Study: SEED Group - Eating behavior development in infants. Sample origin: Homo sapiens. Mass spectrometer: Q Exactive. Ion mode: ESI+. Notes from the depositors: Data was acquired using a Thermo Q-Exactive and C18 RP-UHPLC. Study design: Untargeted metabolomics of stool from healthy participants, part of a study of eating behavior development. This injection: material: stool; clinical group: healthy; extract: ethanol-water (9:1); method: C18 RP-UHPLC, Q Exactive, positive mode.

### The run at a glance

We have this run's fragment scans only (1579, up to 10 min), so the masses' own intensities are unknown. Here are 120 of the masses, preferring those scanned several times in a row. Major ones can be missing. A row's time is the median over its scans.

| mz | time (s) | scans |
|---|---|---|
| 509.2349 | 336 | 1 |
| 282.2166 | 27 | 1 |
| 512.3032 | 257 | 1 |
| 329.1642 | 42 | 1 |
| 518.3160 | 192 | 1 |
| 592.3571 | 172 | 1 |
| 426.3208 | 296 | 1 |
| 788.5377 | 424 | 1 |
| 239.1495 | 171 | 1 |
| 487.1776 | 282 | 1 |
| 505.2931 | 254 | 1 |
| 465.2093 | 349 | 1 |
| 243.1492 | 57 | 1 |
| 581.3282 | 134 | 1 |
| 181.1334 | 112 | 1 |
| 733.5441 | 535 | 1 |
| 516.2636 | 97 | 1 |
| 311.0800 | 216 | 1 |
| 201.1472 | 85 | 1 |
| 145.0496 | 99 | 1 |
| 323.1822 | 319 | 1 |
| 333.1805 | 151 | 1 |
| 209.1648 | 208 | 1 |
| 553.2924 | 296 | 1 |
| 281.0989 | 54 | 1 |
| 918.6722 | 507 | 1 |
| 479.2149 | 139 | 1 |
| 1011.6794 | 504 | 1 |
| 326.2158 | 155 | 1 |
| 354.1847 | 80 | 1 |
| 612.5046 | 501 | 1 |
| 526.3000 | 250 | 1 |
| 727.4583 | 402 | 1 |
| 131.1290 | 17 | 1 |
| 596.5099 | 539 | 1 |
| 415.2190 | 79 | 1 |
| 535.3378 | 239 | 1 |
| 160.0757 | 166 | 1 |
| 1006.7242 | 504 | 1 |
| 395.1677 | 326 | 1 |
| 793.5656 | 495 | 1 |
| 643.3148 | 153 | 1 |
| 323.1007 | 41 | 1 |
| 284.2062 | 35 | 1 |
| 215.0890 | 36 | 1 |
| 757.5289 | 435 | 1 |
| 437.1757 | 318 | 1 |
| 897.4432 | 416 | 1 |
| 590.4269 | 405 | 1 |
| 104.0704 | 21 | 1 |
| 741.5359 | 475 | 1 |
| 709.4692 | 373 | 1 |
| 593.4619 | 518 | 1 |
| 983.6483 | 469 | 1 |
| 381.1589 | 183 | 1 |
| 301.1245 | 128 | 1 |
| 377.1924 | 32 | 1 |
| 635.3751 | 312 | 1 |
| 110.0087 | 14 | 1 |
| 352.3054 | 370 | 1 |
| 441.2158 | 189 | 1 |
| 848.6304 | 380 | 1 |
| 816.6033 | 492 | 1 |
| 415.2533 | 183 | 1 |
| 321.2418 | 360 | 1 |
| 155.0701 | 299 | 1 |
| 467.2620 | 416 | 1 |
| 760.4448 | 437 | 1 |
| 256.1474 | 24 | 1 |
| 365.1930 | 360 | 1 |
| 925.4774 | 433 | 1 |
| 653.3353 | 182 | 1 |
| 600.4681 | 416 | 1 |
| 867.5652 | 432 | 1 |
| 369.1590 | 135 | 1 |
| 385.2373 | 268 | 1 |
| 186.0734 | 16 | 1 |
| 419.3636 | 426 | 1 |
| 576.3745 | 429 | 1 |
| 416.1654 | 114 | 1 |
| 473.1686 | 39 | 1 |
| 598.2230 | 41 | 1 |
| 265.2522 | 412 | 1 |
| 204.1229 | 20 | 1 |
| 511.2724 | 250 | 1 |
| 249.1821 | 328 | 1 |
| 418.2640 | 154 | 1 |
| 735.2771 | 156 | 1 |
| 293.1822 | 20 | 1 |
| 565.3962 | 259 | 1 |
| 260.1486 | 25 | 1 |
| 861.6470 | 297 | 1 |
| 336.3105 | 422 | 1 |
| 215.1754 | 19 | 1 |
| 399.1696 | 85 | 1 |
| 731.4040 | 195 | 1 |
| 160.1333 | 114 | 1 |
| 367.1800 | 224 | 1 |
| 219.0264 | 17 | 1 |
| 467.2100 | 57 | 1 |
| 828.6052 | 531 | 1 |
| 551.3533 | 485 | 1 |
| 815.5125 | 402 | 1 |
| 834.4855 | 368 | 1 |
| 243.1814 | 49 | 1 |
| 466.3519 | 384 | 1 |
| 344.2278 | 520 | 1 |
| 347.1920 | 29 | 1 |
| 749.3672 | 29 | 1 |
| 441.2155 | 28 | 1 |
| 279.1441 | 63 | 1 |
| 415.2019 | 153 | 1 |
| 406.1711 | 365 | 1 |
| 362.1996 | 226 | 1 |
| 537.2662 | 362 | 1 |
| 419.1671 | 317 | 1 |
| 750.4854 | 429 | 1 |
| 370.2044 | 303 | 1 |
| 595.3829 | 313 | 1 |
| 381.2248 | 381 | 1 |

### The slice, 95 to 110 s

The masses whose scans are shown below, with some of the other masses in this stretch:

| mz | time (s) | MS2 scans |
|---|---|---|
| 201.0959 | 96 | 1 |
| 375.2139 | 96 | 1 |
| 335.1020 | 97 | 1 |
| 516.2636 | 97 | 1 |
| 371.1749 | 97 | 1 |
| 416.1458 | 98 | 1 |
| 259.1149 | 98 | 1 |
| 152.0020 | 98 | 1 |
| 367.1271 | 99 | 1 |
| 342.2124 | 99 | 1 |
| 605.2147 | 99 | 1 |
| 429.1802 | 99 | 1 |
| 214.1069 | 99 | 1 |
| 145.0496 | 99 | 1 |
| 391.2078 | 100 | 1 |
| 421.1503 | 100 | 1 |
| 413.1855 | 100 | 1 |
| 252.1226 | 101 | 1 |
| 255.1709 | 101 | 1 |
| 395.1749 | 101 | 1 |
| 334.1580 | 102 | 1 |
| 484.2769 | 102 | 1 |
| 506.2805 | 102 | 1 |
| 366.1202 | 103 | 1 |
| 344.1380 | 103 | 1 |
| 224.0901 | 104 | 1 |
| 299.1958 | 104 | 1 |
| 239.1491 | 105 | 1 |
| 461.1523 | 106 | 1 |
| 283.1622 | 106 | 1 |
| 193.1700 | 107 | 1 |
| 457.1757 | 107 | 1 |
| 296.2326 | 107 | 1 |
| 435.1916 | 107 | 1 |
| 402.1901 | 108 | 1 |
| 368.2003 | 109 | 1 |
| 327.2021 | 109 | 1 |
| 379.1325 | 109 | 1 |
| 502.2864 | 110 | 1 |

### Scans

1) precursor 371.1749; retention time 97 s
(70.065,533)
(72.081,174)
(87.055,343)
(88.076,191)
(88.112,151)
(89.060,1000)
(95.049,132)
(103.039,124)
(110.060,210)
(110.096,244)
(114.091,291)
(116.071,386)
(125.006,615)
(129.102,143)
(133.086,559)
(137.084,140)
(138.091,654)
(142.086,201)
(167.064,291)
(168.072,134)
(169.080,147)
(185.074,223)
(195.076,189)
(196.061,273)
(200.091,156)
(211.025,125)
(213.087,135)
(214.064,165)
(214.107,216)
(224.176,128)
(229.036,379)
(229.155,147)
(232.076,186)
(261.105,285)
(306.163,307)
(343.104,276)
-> Best ion formula, uncertain: C16H27N4O4S+. This scan alone may not settle the call.
Peaks: 261.105: C14H17N2OS+; 232.076: C8H14N3O3S+; 229.155: C11H21N2O3+; 224.176: C12H22N3O+; 214.107: C10H16NO4+; 214.064: C8H12N3O2S+; 213.087: C9H13N2O4+; 200.091: C9H14NO4+; 196.061: C9H10NO4+; 195.076: C9H11N2O3+; 185.074: C8H13N2OS+; 169.080: C8H13N2S+; 168.072: C8H12N2S+•; 167.064: C8H11N2S+; 142.086: C7H12NO2+; 138.091: C8H12NO+; 137.084: C8H11NO+•; 129.102: C6H13N2O+; 125.006: C6H5OS+; 116.071: C5H10NO2+; 114.091: C6H12NO+; 110.096: C7H12N+; 110.060: C6H8NO+; 103.039: C4H7O3+; 95.049: C6H7O+; 88.112: C5H14N+; 88.076: C4H10NO+; 87.055: C3H7N2O+; 72.081: C4H10N+; 70.065: C4H8N+

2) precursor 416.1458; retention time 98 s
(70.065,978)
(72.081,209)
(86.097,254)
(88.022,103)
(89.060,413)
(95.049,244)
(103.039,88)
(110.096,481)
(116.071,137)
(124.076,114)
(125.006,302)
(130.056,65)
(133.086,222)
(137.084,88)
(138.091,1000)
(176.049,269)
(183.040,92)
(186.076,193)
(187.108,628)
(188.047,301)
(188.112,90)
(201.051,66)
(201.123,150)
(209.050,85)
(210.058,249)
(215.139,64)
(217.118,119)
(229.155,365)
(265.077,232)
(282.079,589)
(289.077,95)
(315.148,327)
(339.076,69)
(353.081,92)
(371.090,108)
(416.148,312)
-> Low-mass fragments fit 138.091 C8H12NO+, 124.076 C7H10NO+, 116.071 C5H10NO2+, 110.096 C7H12N+, 103.039 C4H7O3+, 95.049 C6H7O+, 89.060 C4H9O2+, 86.097 C5H12N+, 72.081 C4H10N+, 70.065 C4H8N+. Ranked ion formulas (unconfirmed): C15H27N3NaO7S+ 0.18.

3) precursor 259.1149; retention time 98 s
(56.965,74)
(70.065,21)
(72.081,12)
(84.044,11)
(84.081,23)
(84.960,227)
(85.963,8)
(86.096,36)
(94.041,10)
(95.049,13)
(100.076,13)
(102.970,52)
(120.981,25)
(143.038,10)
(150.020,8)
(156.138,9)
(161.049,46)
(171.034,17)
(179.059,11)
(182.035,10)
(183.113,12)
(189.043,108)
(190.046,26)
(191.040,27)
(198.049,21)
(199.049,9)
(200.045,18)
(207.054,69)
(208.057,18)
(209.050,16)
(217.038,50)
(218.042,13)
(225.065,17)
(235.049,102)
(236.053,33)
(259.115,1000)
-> Low-mass fragments fit 100.076 C5H10NO+, 95.049 C6H7O+, 86.096 C5H12N+, 84.081 C5H10N+, 72.081 C4H10N+, 70.065 C4H8N+.

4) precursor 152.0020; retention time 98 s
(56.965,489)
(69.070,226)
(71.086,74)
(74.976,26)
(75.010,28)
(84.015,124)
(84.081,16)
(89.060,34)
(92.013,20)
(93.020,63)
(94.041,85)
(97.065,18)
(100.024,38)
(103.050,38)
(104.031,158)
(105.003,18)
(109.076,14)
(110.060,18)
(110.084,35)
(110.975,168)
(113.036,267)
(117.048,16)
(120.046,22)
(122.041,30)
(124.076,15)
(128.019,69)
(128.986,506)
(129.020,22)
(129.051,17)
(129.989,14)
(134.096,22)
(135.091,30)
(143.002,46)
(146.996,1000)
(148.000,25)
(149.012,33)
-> Reads as metal adduct ion.

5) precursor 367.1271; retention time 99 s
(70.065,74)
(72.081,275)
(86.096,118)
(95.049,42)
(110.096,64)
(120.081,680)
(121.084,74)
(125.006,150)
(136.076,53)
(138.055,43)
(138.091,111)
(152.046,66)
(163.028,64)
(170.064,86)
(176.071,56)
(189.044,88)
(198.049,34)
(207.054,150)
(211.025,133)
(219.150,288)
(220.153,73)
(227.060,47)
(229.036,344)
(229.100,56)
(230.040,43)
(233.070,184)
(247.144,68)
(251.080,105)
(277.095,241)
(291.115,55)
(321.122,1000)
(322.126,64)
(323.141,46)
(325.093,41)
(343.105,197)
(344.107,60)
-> Neutral losses: CH2O2 to 321.122. Low-mass fragments fit 138.091 C8H12NO+, 136.076 C8H10NO+, 120.081 C8H10N+, 110.096 C7H12N+, 86.096 C5H12N+, 72.081 C4H10N+, 70.065 C4H8N+.

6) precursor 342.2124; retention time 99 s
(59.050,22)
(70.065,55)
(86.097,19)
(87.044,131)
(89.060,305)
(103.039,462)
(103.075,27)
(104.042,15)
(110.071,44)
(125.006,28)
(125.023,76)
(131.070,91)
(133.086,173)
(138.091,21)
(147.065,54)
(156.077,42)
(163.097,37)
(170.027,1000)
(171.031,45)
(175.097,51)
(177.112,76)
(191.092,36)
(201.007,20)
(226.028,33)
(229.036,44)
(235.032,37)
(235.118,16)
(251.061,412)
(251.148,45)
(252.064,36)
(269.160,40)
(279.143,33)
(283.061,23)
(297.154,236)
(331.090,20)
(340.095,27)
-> The ion is C14H32NO8+. This scan alone may not settle the call.

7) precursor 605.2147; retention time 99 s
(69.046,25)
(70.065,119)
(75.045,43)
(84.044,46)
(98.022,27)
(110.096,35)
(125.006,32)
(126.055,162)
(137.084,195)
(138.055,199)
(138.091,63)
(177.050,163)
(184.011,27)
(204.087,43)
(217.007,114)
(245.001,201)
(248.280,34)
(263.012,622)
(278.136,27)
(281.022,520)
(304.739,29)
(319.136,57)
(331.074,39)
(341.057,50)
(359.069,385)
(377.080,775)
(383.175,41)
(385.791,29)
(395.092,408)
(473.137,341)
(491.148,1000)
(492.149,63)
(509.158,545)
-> Low-mass fragments fit 138.055 C7H8NO2+, 126.055 C6H8NO2+, 70.065 C4H8N+.

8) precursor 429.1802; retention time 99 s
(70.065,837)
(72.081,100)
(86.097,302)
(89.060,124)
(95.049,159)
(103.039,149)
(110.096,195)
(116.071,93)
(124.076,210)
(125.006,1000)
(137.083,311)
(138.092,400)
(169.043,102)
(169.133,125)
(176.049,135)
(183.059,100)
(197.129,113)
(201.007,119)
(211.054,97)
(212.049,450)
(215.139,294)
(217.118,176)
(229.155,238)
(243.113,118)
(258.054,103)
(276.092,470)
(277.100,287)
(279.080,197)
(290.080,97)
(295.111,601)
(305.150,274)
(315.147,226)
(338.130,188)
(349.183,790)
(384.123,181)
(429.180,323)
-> Neutral losses: C2H7N to 384.123. Low-mass fragments fit 138.092 C8H12NO+, 124.076 C7H10NO+, 116.071 C5H10NO2+, 110.096 C7H12N+, 103.039 C4H7O3+, 95.049 C6H7O+, 89.060 C4H9O2+, 86.097 C5H12N+, 72.081 C4H10N+, 70.065 C4H8N+. Ranked ion formulas (unconfirmed): C18H29N4O6S+ 0.13.

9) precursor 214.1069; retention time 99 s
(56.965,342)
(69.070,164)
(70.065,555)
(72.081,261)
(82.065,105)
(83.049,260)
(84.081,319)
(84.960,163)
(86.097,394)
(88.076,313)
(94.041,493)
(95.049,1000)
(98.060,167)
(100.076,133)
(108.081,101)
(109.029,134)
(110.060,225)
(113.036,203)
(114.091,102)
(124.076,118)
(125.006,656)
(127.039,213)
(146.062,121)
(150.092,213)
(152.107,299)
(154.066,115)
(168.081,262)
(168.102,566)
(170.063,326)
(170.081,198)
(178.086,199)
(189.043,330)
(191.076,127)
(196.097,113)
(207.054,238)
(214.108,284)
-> The ion is C10H16NO4+.
Peaks: 214.108: C10H16NO4+ precursor; 196.097: C10H14NO3+ (loss of H2O); 178.086: C10H12NO2+ (loss of 2 H2O); 170.081: C8H12NO3+ (loss of C2H4O); 168.102: C9H14NO2+ (loss of CH2O2); 152.107: C9H14NO+ (loss of CH2O3); 150.092: C9H12NO+ (loss of CH2O2 + H2O); 127.039: C6H7O3+ (loss of C4H9NO); 124.076: C7H10NO+ (loss of C3H6O3); 114.091: C6H12NO+; 110.060: C6H8NO+; 109.029: C6H5O2+; 108.081: C7H10N+; 100.076: C5H10NO+; 98.060: C5H8NO+; 95.049: C6H7O+; 94.041: C6H6O+•; 88.076: C4H10NO+; 86.097: C5H12N+; 84.081: C5H10N+; 83.049: C5H7O+; 82.065: C5H8N+; 72.081: C4H10N+; 70.065: C4H8N+; 69.070: C5H9+
Possible structures for C10H15NO4 [M+H]+ (probability): kainic acid, C=C(C)C1CNC(C(=O)O)C1CC(=O)O (10%); other (90%)

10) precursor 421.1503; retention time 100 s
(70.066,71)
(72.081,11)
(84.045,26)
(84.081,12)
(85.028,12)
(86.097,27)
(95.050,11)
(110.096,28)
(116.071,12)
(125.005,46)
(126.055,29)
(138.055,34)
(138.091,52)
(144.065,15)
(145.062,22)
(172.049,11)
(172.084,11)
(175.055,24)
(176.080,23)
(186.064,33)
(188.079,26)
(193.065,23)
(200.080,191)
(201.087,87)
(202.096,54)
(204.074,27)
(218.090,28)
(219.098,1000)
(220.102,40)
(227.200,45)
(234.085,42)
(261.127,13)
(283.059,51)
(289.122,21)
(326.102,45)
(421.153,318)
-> Best ion formula, uncertain: C17H26N4NaO5S+. Another ion of the same compound would help confirm this.
Peaks: 421.153: C17H26N4NaO5S+ precursor; 326.102: C13H21NNaO5S+ (loss of C4H5N3); 234.085: C9H13N3NaO3+; 202.096: C9H13N3NaO+; 201.087: C8H13N2O4+; 200.080: C9H11N3NaO+; 138.091: C8H12NO+; 125.005: C6H5OS+; 70.066: C4H8N+

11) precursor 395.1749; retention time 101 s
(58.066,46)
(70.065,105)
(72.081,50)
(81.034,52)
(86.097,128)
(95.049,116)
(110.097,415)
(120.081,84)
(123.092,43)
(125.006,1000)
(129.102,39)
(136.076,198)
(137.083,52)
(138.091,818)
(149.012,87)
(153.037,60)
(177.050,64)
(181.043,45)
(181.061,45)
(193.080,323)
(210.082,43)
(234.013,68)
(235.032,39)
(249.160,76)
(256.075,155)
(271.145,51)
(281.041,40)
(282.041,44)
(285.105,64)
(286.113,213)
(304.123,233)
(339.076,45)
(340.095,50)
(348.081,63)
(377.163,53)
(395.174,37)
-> Low-mass fragments fit 138.091 C8H12NO+, 136.076 C8H10NO+, 120.081 C8H10N+, 110.097 C7H12N+, 95.049 C6H7O+, 86.097 C5H12N+, 81.034 C5H5O+, 70.065 C4H8N+. Ranked ion formulas (unconfirmed): C18H27N4O4S+ 0.33.

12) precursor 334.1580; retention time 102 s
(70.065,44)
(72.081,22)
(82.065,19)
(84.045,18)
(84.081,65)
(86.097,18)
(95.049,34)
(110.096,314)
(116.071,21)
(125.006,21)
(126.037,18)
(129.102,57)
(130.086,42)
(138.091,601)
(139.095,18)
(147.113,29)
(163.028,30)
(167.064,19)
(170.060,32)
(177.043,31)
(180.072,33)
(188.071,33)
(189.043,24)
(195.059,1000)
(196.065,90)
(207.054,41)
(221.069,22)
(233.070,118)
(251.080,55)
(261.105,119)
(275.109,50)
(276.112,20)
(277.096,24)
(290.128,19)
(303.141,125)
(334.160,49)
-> Ranked ion formulas (unconfirmed): C17H24N3O2S+ 0.62. The first would be C17H23N3O2S as [M+H]+. If C17H24N3O2S+: peaks explained: 275.109 C16H19O2S+, 261.105 C14H17N2OS+, 195.059 C9H11N2OS+, 138.091 C8H12NO+, 130.086 C6H12NO2+, 129.102 C6H13N2O+, 110.096 C7H12N+, 84.081 C5H10N+, 70.065 C4H8N+.

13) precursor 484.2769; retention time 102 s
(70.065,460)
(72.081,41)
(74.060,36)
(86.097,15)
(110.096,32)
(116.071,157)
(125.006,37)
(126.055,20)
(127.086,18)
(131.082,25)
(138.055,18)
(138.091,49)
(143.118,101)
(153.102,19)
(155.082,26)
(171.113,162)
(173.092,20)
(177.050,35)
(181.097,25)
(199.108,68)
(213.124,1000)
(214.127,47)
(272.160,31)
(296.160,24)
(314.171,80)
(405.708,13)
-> Ion C22H38N5O7+, likely [M+H]+ of C22H37N5O7; structure open. Likely class: Polypeptides.
Peaks: 314.171: C14H24N3O5+; 213.124: C10H17N2O3+; 199.108: C9H15N2O3+; 171.113: C8H15N2O2+; 143.118: C7H15N2O+; 138.091: C8H12NO+; 116.071: C5H10NO2+; 72.081: C4H10N+; 70.065: C4H8N+
Possible structures for C22H37N5O7 [M+H]+ (probability): CC(N)C(=O)NC(C(=O)NC(C(=O)N1CCCC1C(=O)N1CCCC1C(=O)O)C(C)O)C(C)C (in silico) (16%); other (84%)

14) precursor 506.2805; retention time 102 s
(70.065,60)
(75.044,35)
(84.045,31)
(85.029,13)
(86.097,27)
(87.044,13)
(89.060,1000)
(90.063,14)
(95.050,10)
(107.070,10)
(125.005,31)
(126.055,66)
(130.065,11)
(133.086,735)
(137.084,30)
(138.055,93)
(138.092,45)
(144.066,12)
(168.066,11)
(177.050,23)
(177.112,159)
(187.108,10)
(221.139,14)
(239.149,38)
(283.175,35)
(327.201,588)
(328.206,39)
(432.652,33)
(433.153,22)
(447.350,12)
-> Ion C20H44NO13+, likely [M+NH4]+ of C20H40O13; structure open. Likely class: Organooxygen compounds.
Peaks: 327.201: C14H31O8+; 177.112: C8H17O4+; 89.060: C4H9O2+
Possible structures for C20H40O13 [M+NH4]+ (probability): OCCOCCOCCOCCOCCOCCOCCOC1OC(CO)C(O)C(O)C1O (in silico) (20%); other (80%)

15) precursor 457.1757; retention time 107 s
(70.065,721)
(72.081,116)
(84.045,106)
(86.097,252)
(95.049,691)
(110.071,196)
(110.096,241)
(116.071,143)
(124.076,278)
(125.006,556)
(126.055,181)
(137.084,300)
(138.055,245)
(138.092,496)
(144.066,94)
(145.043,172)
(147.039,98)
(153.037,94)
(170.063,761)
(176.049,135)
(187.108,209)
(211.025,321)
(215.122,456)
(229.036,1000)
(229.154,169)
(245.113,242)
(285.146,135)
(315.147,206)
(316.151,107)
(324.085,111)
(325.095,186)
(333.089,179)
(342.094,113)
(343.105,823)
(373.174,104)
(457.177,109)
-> Low-mass fragments fit 144.066 C6H10NO3+, 138.092 C8H12NO+, 138.055 C7H8NO2+, 126.055 C6H8NO2+, 124.076 C7H10NO+, 116.071 C5H10NO2+, 110.096 C7H12N+, 110.071 C5H8N3+, 95.049 C6H7O+, 86.097 C5H12N+, 84.045 C4H6NO+, 72.081 C4H10N+, 70.065 C4H8N+.

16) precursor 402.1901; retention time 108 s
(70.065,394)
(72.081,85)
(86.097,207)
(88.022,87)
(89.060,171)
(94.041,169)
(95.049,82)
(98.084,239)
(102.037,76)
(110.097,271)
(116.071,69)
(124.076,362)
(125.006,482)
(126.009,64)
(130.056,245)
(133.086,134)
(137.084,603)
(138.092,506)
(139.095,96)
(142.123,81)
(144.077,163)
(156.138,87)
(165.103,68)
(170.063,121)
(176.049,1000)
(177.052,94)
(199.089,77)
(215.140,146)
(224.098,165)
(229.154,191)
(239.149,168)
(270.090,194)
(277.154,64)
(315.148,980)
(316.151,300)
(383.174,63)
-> Low-mass fragments fit 165.103 C9H13N2O+, 156.138 C9H18NO+, 144.077 C5H10N3O2+, 142.123 C8H16NO+, 138.092 C8H12NO+, 124.076 C7H10NO+, 116.071 C5H10NO2+, 110.097 C7H12N+, 95.049 C6H7O+, 89.060 C4H9O2+, 86.097 C5H12N+, 72.081 C4H10N+, 70.065 C4H8N+.

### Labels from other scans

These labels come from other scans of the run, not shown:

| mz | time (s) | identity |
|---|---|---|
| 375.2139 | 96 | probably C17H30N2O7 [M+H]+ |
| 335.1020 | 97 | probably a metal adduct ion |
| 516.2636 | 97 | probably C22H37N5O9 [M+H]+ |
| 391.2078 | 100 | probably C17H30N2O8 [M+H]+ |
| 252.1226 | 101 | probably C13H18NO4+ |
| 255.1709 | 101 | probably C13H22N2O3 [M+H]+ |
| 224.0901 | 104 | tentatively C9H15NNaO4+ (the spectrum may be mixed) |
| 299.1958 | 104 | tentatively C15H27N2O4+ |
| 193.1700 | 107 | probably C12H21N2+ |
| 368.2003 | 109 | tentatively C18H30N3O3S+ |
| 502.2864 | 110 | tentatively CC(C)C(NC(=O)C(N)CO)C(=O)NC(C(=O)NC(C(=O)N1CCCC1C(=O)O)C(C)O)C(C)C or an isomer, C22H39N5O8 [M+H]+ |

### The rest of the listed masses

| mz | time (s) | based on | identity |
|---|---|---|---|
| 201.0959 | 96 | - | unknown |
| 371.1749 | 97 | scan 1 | tentatively C16H27N4O4S+ |
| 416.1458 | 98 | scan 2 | unknown |
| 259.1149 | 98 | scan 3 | unknown |
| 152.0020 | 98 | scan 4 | probably a metal adduct ion |
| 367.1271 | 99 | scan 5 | unknown |
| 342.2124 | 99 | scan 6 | probably C14H32NO8+ |
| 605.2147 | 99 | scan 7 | unknown |
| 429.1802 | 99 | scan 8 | unknown |
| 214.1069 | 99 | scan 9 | C10H16NO4+ |
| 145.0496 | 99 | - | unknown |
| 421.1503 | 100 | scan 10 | tentatively C17H26N4NaO5S+ |
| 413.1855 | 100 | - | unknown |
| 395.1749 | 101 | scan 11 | unknown |
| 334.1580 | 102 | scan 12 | unknown |
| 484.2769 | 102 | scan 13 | probably C22H37N5O7 [M+H]+ |
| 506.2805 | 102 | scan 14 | probably C20H40O13 [M+NH4]+ |
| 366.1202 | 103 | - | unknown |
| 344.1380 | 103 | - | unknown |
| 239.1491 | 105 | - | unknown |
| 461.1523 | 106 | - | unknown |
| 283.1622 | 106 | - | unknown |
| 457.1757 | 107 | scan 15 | unknown |
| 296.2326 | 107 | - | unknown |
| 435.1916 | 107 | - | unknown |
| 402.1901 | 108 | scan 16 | unknown |
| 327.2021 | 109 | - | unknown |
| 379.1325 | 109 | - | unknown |